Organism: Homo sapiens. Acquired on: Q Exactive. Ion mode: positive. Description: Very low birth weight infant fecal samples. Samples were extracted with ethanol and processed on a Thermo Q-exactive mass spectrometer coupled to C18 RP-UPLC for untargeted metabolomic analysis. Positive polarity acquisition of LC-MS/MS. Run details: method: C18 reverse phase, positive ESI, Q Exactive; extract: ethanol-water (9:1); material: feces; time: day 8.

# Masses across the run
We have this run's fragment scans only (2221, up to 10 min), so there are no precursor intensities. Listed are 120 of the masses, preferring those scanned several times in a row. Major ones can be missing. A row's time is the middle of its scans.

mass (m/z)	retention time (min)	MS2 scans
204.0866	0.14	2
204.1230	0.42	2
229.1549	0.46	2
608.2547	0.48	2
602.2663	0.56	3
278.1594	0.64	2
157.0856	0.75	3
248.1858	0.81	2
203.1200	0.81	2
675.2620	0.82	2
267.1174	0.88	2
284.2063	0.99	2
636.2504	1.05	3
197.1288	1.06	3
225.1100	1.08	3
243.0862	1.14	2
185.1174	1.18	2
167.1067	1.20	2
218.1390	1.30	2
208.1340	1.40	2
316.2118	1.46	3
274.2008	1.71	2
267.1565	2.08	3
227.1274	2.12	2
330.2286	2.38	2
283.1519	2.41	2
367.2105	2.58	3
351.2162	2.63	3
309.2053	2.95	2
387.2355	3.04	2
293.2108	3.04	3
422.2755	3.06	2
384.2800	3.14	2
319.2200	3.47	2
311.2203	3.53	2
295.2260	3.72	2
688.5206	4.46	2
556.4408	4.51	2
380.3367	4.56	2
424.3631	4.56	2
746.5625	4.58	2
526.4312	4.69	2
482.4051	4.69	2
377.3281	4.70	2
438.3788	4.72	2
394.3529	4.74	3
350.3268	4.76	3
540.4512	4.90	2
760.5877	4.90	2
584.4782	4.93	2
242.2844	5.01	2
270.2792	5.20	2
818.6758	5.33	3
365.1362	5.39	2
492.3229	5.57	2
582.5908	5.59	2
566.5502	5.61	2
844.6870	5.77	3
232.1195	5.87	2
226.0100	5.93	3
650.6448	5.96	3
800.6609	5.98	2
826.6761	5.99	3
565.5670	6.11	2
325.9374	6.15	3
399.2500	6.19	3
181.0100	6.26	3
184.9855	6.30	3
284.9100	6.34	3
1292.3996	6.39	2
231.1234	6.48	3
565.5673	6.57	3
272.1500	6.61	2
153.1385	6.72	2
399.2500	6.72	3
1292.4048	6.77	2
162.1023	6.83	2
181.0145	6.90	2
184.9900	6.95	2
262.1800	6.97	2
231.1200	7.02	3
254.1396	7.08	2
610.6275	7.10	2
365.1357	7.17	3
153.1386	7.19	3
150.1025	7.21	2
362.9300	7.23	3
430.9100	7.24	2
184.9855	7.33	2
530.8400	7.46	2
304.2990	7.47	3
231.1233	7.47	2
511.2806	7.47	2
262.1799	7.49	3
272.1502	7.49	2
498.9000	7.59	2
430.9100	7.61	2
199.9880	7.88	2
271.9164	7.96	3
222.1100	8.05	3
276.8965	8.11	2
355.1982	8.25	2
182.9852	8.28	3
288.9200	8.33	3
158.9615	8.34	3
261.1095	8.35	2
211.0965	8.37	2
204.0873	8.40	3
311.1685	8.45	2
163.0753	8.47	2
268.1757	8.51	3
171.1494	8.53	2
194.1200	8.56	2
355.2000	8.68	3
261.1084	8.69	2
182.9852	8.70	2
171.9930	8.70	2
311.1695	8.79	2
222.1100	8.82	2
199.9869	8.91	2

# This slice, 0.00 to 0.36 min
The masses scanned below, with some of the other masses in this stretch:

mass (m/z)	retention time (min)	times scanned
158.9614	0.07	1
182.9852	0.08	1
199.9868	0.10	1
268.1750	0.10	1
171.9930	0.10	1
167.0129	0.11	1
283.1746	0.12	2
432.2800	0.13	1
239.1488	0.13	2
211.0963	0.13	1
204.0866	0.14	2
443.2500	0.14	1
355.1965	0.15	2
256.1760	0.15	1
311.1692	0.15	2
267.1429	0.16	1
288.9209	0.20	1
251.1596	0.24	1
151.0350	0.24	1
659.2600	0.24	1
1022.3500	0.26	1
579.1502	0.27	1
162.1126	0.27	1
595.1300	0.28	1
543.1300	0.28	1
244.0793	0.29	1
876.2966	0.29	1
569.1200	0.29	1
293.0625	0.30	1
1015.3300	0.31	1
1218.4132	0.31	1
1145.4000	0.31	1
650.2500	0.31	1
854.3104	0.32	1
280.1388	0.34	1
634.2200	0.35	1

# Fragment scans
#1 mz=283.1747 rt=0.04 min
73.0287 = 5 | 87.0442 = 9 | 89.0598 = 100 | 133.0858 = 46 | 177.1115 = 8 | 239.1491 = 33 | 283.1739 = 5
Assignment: [M+H]+, C12H26O7, OCCOCCOCCOCCOCCOCCO, Hexaethylene glycol [level 2] Isomers are not excluded. Class: Organic oxygen compounds / Organooxygen compounds.
Annotated peaks: m/z 87.0442 C4H7O2+ | m/z 89.0598 C4H9O2+ from *CCOCCO | m/z 133.0858 C6H13O3+ from *CCOCCOCCO | m/z 177.1115 C8H17O4+ from *CCOCCOCCOCCO | m/z 239.1491 C10H23O6+ loss of C2H4O | m/z 283.1739 C12H27O7+ (precursor)

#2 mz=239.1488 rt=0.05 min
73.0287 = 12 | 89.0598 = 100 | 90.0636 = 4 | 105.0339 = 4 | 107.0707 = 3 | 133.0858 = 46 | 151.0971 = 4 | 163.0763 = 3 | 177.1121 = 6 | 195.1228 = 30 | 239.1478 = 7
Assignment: The ion is C10H23O6+. Confidence 1.00. Likely class: Organooxygen compounds. May be an in-source fragment.
Annotated peaks: m/z 73.0287 C3H5O2+ | m/z 89.0598 C4H9O2+ loss of C6H14O4 | m/z 133.0858 C6H13O3+ loss of C4H10O3 | m/z 151.0971 C6H15O4+ loss of C4H8O2 | m/z 177.1121 C8H17O4+ loss of C2H6O2 | m/z 195.1228 C8H19O5+ loss of C2H4O | m/z 239.1478 C10H23O6+ (precursor)

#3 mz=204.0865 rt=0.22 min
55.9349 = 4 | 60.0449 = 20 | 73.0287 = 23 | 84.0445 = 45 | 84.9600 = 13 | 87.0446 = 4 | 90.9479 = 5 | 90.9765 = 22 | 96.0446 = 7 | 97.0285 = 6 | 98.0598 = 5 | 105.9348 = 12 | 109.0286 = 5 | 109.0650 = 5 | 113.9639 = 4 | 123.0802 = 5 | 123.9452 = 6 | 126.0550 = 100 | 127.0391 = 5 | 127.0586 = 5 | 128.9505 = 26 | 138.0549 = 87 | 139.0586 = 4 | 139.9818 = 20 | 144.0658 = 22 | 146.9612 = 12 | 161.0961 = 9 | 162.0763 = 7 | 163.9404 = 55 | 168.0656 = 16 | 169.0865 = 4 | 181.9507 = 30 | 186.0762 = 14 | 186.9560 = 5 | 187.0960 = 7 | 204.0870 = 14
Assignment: [M+H-H2O]+ of C8H15NO6; a weak lead is N-acetylglucosamine, CC(=O)NC1C(O)OC(CO)C(O)C1O or something close to it. Confidence 0.53.
Annotated peaks: m/z 60.0449 C2H6NO+ loss of C6H8O4 | m/z 73.0287 C3H5O2+ loss of C5H9NO3 | m/z 84.0445 C4H6NO+ loss of C4H8O4 | m/z 87.0446 C4H7O2+ loss of C4H7NO3 | m/z 96.0446 C5H6NO+ loss of C3H8O4 | m/z 97.0285 C5H5O2+ loss of C3H9NO3 | m/z 98.0598 C5H8NO+ loss of C3H6O4 | m/z 109.0286 C6H5O2+ | m/z 109.0650 C7H9O+ loss of CH5NO4 | m/z 126.0550 C6H8NO2+ loss of C2H6O3 | m/z 127.0391 C6H7O3+ loss of C2H7NO2 | m/z 138.0549 C7H8NO2+ | m/z 144.0658 C6H10NO3+ loss of C2H4O2 | m/z 162.0763 C6H12NO4+ loss of C2H2O | m/z 168.0656 C8H10NO3+ loss of 2 H2O | m/z 186.0762 C8H12NO4+ loss of H2O | m/z 204.0870 C8H14NO5+ (precursor)
Candidates, with the chance of each: N-acetylglucosamine, CC(=O)NC1C(O)OC(CO)C(O)C1O as [M+H-H2O]+ 0.10 | N-Acetyl-glucopyranosylamine, CC(=O)NC1OC(CO)C(O)C(O)C1O as [M+H-H2O]+ 0.08 | CC1=NC2C(O1)OC(CO)C(O)C2O as [M+H]+ 0.06 | N-Acetyl-D-Mannosamine, CC(=O)NC(C=O)C(O)C(O)C(O)CO as [M+H-H2O]+ 0.04 | other 0.72

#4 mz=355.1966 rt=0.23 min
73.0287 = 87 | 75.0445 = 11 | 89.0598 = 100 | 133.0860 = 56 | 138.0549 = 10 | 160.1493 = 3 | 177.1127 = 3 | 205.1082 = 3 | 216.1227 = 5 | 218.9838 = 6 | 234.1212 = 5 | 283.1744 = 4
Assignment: Likely formula C15H30O9 ([M+H]+, ion C15H31O9+). Confidence 0.96. Likely class: Carboxylic acids and derivatives.
Annotated peaks: m/z 73.0287 C3H5O2+ | m/z 75.0445 C3H7O2+ | m/z 89.0598 C4H9O2+ | m/z 133.0860 C6H13O3+
Candidates for C15H30O9 [M+H]+, with the chance of each: O=COCCOCCOCCOCCOCCOCCOCCO (in silico) 0.22 | other 0.78

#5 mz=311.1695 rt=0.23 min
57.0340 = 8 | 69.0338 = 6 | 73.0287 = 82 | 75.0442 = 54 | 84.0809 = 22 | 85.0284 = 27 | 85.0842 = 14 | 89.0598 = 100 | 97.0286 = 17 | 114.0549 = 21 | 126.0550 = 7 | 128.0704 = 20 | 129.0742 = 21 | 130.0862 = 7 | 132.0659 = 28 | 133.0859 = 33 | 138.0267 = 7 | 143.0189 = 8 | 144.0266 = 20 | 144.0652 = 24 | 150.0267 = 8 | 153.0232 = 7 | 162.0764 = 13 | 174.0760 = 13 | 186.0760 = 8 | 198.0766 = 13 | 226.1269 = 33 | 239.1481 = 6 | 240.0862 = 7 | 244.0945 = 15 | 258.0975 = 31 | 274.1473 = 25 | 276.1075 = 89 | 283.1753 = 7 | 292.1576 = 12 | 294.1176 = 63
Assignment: Small ions: 144.0652 C6H10NO3+, 132.0659 C5H10NO3+, 114.0549 C5H8NO2+, 89.0598 C4H9O2+, 85.0284 C4H5O2+, 84.0809 C5H10N+, 75.0442 C3H7O2+, 73.0287 C3H5O2+, 57.0340 C3H5O+. Often a marker: 89.0598 (polyethylene glycol unit), 84.0809 (lysine or pipecolate immonium); isomers are possible. No formula scored well. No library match.

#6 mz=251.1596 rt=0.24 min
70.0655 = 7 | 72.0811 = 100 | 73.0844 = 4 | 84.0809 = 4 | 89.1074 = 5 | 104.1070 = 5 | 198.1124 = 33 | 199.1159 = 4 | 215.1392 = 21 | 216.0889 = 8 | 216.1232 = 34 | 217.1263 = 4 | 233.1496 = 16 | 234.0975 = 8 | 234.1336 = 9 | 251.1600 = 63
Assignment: Likely formula C10H22N2O5 ([M+H]+, ion C10H23N2O5+). Confidence 0.97. Likely class: Organooxygen compounds.
Annotated peaks: m/z 70.0655 C4H8N+ loss of C6H15NO5 | m/z 72.0811 C4H10N+ loss of C6H13NO5 | m/z 84.0809 C5H10N+ loss of C5H13NO5 | m/z 89.1074 C4H13N2+ loss of C6H10O5 | m/z 104.1070 C5H14NO+ loss of C5H9NO4 | m/z 198.1124 C10H16NO3+ loss of 2 H2O + NH3 | m/z 215.1392 C10H19N2O3+ loss of 2 H2O | m/z 216.1232 C10H18NO4+ loss of H2O + NH3 | m/z 233.1496 C10H21N2O4+ loss of H2O | m/z 234.1336 C10H20NO5+ loss of NH3 | m/z 251.1600 C10H23N2O5+ (precursor)
Candidates for C10H22N2O5 [M+H]+, with the chance of each: NCCCCNCC(=O)C(O)C(O)C(O)CO (in silico) 0.05 | NCCCCNC1C(O)OC(CO)C(O)C1O (in silico) 0.04 | NCCCCNCC1(O)OC(CO)C(O)C1O (in silico) 0.04 | NCCCCNC(C=O)C(O)C(O)C(O)CO (in silico) 0.03 | other 0.84

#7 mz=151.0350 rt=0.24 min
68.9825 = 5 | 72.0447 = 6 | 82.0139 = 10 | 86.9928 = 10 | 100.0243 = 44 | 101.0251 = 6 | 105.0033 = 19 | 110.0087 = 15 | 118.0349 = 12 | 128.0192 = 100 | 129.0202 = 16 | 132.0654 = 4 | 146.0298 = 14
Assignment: Likely magnesium adduct ion: MgC5H7N2O2+. Confidence 0.79.

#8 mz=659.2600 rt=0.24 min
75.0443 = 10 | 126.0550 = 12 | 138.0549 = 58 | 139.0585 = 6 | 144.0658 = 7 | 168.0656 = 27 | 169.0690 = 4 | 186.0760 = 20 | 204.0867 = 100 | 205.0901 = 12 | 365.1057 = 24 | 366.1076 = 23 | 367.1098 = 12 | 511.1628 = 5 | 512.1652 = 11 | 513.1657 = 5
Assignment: Small ions: 144.0658 C6H10NO3+, 75.0443 C3H7O2+. No formula scored well. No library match.

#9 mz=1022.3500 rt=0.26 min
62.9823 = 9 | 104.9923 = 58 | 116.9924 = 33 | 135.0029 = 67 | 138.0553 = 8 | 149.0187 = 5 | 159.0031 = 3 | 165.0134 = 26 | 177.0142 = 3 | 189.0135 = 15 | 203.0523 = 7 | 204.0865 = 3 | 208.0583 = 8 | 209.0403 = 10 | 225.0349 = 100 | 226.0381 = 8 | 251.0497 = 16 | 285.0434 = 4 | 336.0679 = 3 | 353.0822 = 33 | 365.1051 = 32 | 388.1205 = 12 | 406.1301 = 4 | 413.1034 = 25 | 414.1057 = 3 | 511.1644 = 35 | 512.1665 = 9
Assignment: Best ion formula, uncertain: C38H65NNaO29+. Confidence 0.58.
Annotated peaks: m/z 138.0553 C7H8NO2+ | m/z 203.0523 C6H12NaO6+ | m/z 208.0583 C8H11NNaO4+ | m/z 365.1051 C12H22NaO11+
Candidates for C38H65NO29 [M+Na]+, with the chance of each: Glycan LNDFH II, CC(=O)NC1C(OC2C(O)C(CO)OC(OC(C(O)CO)C(OC3OC(C)C(O)C(O)C3O)C(O)C=O)C2O)OC(CO)C(OC2OC(C)C(O)C(O)C2O)C1OC1OC(CO)C(O)C(O)C1O 0.09 | CC(=O)NC1C(OC2C(O)C(CO)OC(OC3C(CO)OC(O)C(O)C3O)C2O)OC(CO)C(OC2OC(C)C(O)C(O)C2O)C1OC1OC(CO)C(O)C(O)C1OC1OC(C)C(O)C(O)C1O 0.04 | other 0.87

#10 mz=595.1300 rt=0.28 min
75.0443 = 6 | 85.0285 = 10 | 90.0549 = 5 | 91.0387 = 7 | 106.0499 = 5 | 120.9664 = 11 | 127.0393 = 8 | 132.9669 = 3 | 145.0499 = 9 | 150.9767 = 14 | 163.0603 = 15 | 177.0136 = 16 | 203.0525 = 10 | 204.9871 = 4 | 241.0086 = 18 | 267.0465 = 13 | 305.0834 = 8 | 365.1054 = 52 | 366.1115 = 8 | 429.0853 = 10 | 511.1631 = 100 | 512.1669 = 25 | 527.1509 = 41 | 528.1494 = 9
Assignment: Small ions: 91.0387 C3H7O3+, 90.0549 C3H8NO2+, 85.0285 C4H5O2+, 75.0443 C3H7O2+. No formula scored well. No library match.

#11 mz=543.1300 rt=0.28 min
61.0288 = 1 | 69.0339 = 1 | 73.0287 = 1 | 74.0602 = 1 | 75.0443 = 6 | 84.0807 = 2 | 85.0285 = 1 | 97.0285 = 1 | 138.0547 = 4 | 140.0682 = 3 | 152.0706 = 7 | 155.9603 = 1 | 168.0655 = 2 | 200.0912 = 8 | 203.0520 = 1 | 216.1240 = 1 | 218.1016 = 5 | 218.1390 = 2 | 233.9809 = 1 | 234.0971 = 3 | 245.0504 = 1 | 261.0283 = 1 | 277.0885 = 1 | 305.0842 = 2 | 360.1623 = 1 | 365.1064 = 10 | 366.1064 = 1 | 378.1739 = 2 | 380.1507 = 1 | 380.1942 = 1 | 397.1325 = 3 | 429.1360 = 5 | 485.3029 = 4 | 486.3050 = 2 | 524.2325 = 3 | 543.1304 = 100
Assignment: Small ions: 85.0285 C4H5O2+, 84.0807 C5H10N+, 75.0443 C3H7O2+, 74.0602 C3H8NO+, 73.0287 C3H5O2+, 69.0339 C4H5O+, 61.0288 C2H5O2+. Often a marker: 84.0807 (lysine or pipecolate immonium); isomers are possible. No formula scored well. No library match.

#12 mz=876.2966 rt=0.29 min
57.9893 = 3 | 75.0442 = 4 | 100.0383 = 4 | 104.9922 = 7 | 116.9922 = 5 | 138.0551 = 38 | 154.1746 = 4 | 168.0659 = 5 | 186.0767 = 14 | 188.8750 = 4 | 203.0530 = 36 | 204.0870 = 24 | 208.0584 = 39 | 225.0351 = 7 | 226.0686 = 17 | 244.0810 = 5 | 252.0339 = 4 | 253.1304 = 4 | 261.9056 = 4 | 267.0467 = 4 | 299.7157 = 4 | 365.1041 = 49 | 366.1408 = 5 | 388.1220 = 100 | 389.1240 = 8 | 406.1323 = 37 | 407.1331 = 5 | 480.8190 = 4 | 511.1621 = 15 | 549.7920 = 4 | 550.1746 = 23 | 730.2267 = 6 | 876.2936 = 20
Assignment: Likely formula C32H55NO25 ([M+Na]+, ion C32H55NNaO25+). Confidence 0.95. Likely class: Organooxygen compounds.
Annotated peaks: m/z 138.0551 C7H8NO2+ | m/z 168.0659 C8H10NO3+ | m/z 186.0767 C8H12NO4+ | m/z 203.0530 C6H12NaO6+ | m/z 204.0870 C8H14NO5+ | m/z 208.0584 C8H11NNaO4+ | m/z 226.0686 C8H13NNaO5+ | m/z 267.0467 C10H12NaO7+ | m/z 366.1408 C14H24NO10+ | m/z 511.1621 C18H32NaO15+ | m/z 876.2936 C32H55NNaO25+ (precursor)
Candidates for C32H55NO25 [M+Na]+, with the chance of each: Lacto-N-fucopentaose V, CC(=O)NC1C(OC2C(O)C(CO)OC(OC(C(O)CO)C(OC3OC(C)C(O)C(O)C3O)C(O)C=O)C2O)OC(CO)C(O)C1OC1OC(CO)C(O)C(O)C1O 0.07 | CC(=O)NC1C(OC2C(O)C(CO)OC(OC3C(CO)OC(OC4OC(C)C(O)C(O)C4O)C(O)C3O)C2O)OC(CO)C(O)C1OC1OC(CO)C(O)C(O)C1O 0.04 | CC(=O)NC1C(OC2C(O)C(CO)OC(OC3C(CO)OC(O)C(O)C3OC3OC(C)C(O)C(O)C3O)C2O)OC(CO)C(O)C1OC1OC(CO)C(O)C(O)C1O 0.04 | Lacto-N-fucopentaose-2, CC(=O)NC1C(OC2C(O)C(CO)OC(OC(C(O)CO)C(O)C(O)C=O)C2O)OC(CO)C(OC2OC(C)C(O)C(O)C2O)C1OC1OC(CO)C(O)C(O)C1O 0.04 | other 0.81

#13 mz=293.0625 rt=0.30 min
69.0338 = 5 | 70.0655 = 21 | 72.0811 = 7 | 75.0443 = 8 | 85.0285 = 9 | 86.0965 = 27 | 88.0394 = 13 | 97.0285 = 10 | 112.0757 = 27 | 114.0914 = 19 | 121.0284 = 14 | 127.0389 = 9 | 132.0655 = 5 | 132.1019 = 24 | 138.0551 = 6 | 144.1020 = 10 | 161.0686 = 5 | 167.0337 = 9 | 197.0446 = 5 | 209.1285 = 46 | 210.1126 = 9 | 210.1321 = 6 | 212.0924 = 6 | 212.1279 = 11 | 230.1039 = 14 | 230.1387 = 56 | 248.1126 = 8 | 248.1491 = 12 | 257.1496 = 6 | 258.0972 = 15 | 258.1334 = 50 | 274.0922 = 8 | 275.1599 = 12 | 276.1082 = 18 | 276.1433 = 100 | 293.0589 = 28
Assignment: Small ions: 88.0394 C3H6NO2+, 86.0965 C5H12N+, 85.0285 C4H5O2+, 75.0443 C3H7O2+, 72.0811 C4H10N+, 70.0655 C4H8N+. Often a marker: 86.0965 (leucine or isoleucine immonium), 70.0655 (proline immonium); isomers are possible. No formula scored well. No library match.

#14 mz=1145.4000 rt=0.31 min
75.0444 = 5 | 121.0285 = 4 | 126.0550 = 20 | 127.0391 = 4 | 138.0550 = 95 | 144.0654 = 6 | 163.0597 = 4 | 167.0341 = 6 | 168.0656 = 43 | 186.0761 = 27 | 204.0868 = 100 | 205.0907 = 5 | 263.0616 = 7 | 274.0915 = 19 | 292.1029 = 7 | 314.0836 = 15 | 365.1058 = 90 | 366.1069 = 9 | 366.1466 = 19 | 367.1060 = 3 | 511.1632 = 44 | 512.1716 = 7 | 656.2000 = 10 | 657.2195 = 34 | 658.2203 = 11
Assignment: Small ions: 144.0654 C6H10NO3+, 75.0444 C3H7O2+. No formula scored well. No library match.

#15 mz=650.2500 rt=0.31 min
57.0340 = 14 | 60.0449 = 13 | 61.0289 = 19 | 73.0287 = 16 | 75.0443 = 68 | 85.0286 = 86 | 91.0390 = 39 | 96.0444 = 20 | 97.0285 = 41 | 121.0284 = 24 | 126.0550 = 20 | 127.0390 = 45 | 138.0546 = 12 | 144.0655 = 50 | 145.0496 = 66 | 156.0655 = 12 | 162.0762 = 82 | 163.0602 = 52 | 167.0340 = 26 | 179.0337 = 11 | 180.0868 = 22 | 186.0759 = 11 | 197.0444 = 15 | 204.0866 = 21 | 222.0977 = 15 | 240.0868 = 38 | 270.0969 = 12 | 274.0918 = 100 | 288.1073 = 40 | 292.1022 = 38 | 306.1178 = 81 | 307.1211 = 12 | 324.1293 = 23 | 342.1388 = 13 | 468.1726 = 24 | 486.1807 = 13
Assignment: Likely formula C24H43NO19 ([M+H]+, ion C24H44NO19+). Confidence 0.97.
Annotated peaks: m/z 57.0340 C3H5O+ | m/z 60.0449 C2H6NO+ | m/z 61.0289 C2H5O2+ | m/z 73.0287 C3H5O2+ | m/z 75.0443 C3H7O2+ | m/z 85.0286 C4H5O2+ | m/z 91.0390 C3H7O3+ | m/z 96.0444 C5H6NO+ | m/z 97.0285 C5H5O2+ | m/z 121.0284 C7H5O2+ | m/z 126.0550 C6H8NO2+ | m/z 127.0390 C6H7O3+ | m/z 138.0546 C7H8NO2+ | m/z 144.0655 C6H10NO3+ | m/z 145.0496 C6H9O4+ | m/z 156.0655 C7H10NO3+ | m/z 162.0762 C6H12NO4+ | m/z 163.0602 C6H11O5+ | m/z 167.0340 C8H7O4+ | m/z 179.0337 C9H7O4+ | m/z 180.0868 C6H14NO5+ | m/z 186.0759 C8H12NO4+ | m/z 197.0444 C9H9O5+ | m/z 204.0866 C8H14NO5+ | m/z 222.0977 C8H16NO6+ | m/z 240.0868 C11H14NO5+ | m/z 270.0969 C12H16NO6+ | m/z 274.0918 C11H16NO7+ | m/z 288.1073 C12H18NO7+ | m/z 292.1022 C11H18NO8+ | m/z 306.1178 C12H20NO8+ | m/z 324.1293 C12H22NO9+ | m/z 342.1388 C12H24NO10+ | m/z 468.1726 C18H30NO13+ loss of C6H14O6 | m/z 486.1807 C18H32NO14+ loss of C6H12O5

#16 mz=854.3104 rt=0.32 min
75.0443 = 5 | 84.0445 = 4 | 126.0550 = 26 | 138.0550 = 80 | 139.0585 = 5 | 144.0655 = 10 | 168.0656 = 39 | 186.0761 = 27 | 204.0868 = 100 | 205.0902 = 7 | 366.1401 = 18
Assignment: Elutes with scan 12, and together they fit one molecule, C32H55NO25, as [M+Na]+ there and [M+H]+ here. The ion is then C32H56NO25+.
Annotated peaks: m/z 75.0443 C3H7O2+ | m/z 126.0550 C6H8NO2+ | m/z 138.0550 C7H8NO2+ | m/z 144.0655 C6H10NO3+ | m/z 168.0656 C8H10NO3+ | m/z 186.0761 C8H12NO4+ | m/z 204.0868 C8H14NO5+ | m/z 366.1401 C14H24NO10+
Candidates for C32H55NO25 [M+H]+, with the chance of each: CC(=O)NC1C(OC2C(O)C(CO)OC(OC3C(CO)OC(O)C(O)C3O)C2O)OC(CO)C(OC2OC(C)C(O)C(O)C2O)C1OC1OC(CO)C(O)C(O)C1O 0.05 | Glycan LNFP III, CC(=O)NC1C(OC2C(O)C(CO)OC(OC3C(CO)OC(O)C(O)C3O)C2O)OC(CO)C(OC2OC(CO)C(O)C(O)C2O)C1OC1OC(C)C(O)C(O)C1O 0.05 | CC(=O)NC1C(OC2C(CO)OC(OC3C(CO)OC(O)C(O)C3O)C(O)C2O)OC(CO)C(OC2OC(CO)C(O)C(O)C2O)C1OC1OC(C)C(O)C(O)C1O 0.04 | Lacto-N-fucopentaose-2, CC(=O)NC1C(OC2C(O)C(CO)OC(OC(C(O)CO)C(O)C(O)C=O)C2O)OC(CO)C(OC2OC(C)C(O)C(O)C2O)C1OC1OC(CO)C(O)C(O)C1O 0.04 | other 0.82

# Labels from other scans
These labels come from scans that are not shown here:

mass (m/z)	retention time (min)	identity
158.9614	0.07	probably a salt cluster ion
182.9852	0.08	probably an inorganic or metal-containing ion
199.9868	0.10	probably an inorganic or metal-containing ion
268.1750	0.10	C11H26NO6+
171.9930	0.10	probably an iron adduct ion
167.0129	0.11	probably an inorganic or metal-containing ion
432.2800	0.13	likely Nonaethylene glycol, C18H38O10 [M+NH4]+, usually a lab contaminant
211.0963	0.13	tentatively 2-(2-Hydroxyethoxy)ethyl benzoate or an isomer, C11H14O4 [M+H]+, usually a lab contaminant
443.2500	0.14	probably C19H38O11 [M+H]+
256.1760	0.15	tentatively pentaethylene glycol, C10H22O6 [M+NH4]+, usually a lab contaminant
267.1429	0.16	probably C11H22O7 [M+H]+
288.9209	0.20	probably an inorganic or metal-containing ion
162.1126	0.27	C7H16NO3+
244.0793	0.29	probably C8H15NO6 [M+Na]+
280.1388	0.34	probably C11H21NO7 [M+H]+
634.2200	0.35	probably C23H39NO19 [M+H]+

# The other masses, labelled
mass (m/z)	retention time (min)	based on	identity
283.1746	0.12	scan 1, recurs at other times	putatively Hexaethylene glycol, C12H26O7 [M+H]+, usually a lab contaminant (perhaps background, or a peak's tail)
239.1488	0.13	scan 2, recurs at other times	C10H23O6+ (perhaps background, or a peak's tail)
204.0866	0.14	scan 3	tentatively N-acetylglucosamine or an isomer, C8H15NO6 [M+H-H2O]+
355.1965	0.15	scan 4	probably C15H30O9 [M+H]+
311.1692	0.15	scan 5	unknown
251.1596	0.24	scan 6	probably C10H22N2O5 [M+H]+
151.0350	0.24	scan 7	probably a magnesium adduct ion
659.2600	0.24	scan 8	unknown
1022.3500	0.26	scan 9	tentatively C38H65NNaO29+
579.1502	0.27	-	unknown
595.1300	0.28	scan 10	unknown
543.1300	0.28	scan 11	unknown
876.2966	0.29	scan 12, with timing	probably [M+Na]+ of the molecule that gives 854.3104 (C32H55NO25)
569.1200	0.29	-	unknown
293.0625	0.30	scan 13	unknown
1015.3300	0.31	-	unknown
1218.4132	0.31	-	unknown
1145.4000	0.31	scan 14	unknown
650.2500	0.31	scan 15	probably C24H43NO19 [M+H]+
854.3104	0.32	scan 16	probably C32H55NO25 [M+H]+

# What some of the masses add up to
- At 0.32 min, 2 masses probably come from one molecule, C32H55NO25: 854.3104 [M+H]+ and 876.2966 [M+Na]+.